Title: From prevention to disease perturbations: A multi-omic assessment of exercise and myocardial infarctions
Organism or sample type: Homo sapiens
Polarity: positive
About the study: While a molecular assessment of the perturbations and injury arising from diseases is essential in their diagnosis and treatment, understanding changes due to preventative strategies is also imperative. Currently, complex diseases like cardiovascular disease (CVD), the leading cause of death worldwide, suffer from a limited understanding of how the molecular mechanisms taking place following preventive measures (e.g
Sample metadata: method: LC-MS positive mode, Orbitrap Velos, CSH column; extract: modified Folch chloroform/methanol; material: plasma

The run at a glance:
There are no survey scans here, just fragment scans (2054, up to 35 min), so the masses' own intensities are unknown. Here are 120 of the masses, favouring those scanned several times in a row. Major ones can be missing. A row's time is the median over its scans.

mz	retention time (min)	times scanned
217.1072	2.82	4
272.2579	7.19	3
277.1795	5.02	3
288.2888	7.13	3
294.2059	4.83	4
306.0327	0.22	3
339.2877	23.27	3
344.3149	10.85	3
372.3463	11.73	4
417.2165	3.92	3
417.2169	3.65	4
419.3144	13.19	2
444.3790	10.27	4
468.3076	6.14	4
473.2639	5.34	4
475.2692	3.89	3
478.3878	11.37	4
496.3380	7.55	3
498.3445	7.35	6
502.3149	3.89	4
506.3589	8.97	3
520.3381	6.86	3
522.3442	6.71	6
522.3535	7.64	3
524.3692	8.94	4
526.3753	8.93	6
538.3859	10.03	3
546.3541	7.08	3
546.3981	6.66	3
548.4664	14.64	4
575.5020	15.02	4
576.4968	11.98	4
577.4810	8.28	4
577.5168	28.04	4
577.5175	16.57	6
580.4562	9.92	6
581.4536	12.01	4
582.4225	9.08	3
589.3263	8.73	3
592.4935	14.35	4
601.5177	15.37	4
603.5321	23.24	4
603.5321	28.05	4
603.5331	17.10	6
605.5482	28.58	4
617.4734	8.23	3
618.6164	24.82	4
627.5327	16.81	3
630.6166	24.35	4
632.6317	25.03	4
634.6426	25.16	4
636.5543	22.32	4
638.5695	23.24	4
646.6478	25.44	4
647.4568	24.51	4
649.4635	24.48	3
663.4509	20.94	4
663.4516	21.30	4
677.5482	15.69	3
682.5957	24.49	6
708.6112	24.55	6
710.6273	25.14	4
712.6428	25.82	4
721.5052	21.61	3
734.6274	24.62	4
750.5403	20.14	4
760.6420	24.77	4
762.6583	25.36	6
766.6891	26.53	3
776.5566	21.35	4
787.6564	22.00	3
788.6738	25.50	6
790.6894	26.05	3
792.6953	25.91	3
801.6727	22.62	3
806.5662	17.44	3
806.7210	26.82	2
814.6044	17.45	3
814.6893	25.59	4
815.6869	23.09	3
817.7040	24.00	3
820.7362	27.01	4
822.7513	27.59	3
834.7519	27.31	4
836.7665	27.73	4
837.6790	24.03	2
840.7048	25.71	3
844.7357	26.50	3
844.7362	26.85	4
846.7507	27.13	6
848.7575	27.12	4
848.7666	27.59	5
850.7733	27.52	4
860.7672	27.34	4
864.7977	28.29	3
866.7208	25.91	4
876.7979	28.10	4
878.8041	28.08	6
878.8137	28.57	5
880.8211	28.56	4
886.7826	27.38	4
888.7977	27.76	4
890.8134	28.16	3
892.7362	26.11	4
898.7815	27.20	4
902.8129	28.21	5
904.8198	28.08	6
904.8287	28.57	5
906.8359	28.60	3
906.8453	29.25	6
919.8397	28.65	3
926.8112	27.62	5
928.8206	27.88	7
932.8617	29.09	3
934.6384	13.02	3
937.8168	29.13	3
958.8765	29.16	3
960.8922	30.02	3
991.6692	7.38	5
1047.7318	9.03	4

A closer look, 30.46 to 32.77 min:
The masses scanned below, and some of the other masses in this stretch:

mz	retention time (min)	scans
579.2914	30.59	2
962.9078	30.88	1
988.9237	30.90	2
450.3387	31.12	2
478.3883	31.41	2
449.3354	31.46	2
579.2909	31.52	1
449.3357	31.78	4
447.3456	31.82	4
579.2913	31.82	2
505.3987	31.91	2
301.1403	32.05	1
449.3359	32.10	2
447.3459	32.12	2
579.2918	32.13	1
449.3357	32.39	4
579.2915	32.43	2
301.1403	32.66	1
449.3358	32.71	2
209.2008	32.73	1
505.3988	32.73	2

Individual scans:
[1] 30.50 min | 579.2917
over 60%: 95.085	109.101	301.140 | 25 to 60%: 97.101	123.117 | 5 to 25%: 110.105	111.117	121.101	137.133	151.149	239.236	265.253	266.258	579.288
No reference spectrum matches. No formula scored well. By mass alone: 137.133 C10H17+, 123.117 C9H15+, 109.101 C8H13+, 97.101 C7H13+, 95.085 C7H11+.

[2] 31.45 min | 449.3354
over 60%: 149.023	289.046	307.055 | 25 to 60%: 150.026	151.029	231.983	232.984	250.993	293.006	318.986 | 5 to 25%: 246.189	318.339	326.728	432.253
Tentative composition C26H45N2O4+. This scan alone may not settle the call.

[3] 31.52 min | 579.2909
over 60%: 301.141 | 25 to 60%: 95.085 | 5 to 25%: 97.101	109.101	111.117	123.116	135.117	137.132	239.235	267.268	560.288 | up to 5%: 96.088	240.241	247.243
Assigned product ions: 301.141 C16H22NaO4+, 135.117 C10H15+, 123.116 C9H15+, 109.101 C8H13+, 97.101 C7H13+, 95.085 C7H11+. Tentative composition C32H44NaO8+. (p = 0.59)

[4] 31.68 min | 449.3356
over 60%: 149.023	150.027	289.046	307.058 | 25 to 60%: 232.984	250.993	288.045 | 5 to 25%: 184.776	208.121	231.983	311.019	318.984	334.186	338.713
Tentative composition C26H45N2O4+. This scan alone may not settle the call.

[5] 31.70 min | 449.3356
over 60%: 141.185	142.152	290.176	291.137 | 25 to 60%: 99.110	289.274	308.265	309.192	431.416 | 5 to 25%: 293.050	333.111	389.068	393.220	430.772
Tentative composition C26H45N2O4+. This scan alone may not settle the call. Much of the strong signal is not assigned to this ion.

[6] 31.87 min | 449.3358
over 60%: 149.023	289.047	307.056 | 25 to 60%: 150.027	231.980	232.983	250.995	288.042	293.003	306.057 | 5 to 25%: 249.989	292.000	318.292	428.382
Tentative composition C26H45N2O4+. This scan alone may not settle the call.

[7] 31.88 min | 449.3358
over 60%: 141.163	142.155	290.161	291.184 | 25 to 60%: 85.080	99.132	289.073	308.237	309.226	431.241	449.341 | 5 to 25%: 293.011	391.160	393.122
Tentative composition C26H45N2O4+.

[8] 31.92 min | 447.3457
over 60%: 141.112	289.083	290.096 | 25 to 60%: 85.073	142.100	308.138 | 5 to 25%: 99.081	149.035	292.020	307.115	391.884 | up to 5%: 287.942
Tentative composition C28H47O4+. This scan alone may not settle the call. Much of the strong signal is not assigned to this ion.

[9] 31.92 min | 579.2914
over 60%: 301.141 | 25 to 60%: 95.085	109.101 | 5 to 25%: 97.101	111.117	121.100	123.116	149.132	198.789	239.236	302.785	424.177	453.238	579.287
Tentative composition C32H44NaO8+. (p = 0.59)

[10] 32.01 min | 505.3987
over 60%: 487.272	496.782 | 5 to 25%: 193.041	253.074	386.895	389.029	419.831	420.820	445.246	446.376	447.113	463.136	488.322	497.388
Tentative composition C30H53N2O4+. This scan alone may not settle the call. Much of the strong signal is not assigned to this ion.

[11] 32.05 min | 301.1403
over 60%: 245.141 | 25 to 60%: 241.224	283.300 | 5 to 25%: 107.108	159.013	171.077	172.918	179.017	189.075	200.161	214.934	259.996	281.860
Tentative composition C16H22NaO4+. This scan alone may not settle the call.

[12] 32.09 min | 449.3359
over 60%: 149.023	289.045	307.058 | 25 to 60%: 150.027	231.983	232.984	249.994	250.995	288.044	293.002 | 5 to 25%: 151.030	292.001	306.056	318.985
Tentative composition C26H45N2O4+. This scan alone may not settle the call.

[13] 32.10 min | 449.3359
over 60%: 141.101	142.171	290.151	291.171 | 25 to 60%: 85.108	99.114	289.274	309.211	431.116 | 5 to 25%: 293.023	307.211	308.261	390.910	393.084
Fragment formulas: 289.274 C17H37O3+, 141.101 C7H13N2O+. Tentative composition C26H45N2O4+.

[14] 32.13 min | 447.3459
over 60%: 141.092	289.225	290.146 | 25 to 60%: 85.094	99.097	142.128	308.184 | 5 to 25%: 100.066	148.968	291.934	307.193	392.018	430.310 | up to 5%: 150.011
Tentative composition C28H47O4+. This scan alone may not settle the call. Much of the strong signal is not assigned to this ion.

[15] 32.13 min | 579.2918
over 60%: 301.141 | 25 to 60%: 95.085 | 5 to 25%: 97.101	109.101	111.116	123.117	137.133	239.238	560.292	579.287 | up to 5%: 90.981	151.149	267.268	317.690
Assigned ions: 301.141 C16H22NaO4+, 95.085 C7H11+. Tentative composition C32H44NaO8+. (p = 0.59)

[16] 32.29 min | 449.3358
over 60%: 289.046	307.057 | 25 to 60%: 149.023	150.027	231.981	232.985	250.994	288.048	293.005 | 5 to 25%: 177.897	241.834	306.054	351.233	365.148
Tentative composition C26H45N2O4+. This scan alone may not settle the call.

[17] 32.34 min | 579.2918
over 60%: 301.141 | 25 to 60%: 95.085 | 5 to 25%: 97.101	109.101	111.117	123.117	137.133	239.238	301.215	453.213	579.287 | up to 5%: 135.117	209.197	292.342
Tentative composition C32H44NaO8+. (p = 0.59)

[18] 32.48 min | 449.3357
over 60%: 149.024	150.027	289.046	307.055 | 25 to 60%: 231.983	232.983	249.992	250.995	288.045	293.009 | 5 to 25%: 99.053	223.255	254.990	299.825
Tentative composition C26H45N2O4+. This scan alone may not settle the call.

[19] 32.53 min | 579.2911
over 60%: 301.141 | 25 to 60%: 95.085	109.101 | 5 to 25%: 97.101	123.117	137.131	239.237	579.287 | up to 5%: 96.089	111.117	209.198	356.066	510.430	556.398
Tentative composition C32H44NaO8+. (p = 0.59)

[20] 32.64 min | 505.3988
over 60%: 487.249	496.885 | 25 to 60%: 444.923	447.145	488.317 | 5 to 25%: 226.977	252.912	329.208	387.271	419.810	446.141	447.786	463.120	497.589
Tentative composition C30H53N2O4+. This scan alone may not settle the call. Much of the strong signal is not assigned to this ion.

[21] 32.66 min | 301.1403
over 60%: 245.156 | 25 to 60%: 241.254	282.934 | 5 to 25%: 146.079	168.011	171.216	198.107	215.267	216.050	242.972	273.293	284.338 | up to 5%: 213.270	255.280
Tentative composition C16H22NaO4+. This scan alone may not settle the call.

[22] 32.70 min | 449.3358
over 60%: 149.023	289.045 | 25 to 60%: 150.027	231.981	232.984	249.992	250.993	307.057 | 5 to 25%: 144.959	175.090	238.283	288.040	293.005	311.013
Tentative composition C26H45N2O4+. This scan alone may not settle the call.

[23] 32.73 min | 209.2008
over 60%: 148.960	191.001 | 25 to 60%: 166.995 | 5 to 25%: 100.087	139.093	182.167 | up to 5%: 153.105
Reads as siloxane background ion. This scan alone may not settle the call. (p = 0.93)

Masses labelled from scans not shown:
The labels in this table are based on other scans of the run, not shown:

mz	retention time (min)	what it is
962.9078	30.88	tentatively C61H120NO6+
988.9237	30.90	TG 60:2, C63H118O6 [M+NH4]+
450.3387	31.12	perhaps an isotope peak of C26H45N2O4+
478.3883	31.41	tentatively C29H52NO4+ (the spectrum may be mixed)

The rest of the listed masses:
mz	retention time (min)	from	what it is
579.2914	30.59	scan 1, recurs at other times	unknown (perhaps background, or a peak's tail)
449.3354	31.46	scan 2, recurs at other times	tentatively C26H45N2O4+ (perhaps background, or a peak's tail)
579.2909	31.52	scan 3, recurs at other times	tentatively C32H44NaO8+ (perhaps background, or a peak's tail)
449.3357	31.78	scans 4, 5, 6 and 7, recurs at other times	tentatively C26H45N2O4+ (perhaps background, or a peak's tail)
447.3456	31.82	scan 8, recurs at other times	tentatively C28H47O4+ (the spectrum may be mixed) (perhaps background, or a peak's tail)
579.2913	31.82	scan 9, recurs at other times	tentatively C32H44NaO8+ (perhaps background, or a peak's tail)
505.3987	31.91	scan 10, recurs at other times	tentatively C30H53N2O4+ (the spectrum may be mixed) (perhaps background, or a peak's tail)
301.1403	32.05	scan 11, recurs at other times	tentatively C16H22NaO4+ (perhaps background, or a peak's tail)
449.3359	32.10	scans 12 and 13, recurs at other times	tentatively C26H45N2O4+ (perhaps background, or a peak's tail)
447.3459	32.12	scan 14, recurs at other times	tentatively C28H47O4+ (the spectrum may be mixed) (perhaps background, or a peak's tail)
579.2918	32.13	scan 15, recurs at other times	tentatively C32H44NaO8+ (perhaps background, or a peak's tail)
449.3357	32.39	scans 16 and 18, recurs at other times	tentatively C26H45N2O4+ (perhaps background, or a peak's tail)
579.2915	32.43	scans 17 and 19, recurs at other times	tentatively C32H44NaO8+ (perhaps background, or a peak's tail)
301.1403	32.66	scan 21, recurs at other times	tentatively C16H22NaO4+ (perhaps background, or a peak's tail)
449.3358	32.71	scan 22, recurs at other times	tentatively C26H45N2O4+ (perhaps background, or a peak's tail)
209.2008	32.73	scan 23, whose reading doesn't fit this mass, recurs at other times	unknown (perhaps background, or a peak's tail)
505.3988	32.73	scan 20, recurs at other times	tentatively C30H53N2O4+ (the spectrum may be mixed) (perhaps background, or a peak's tail)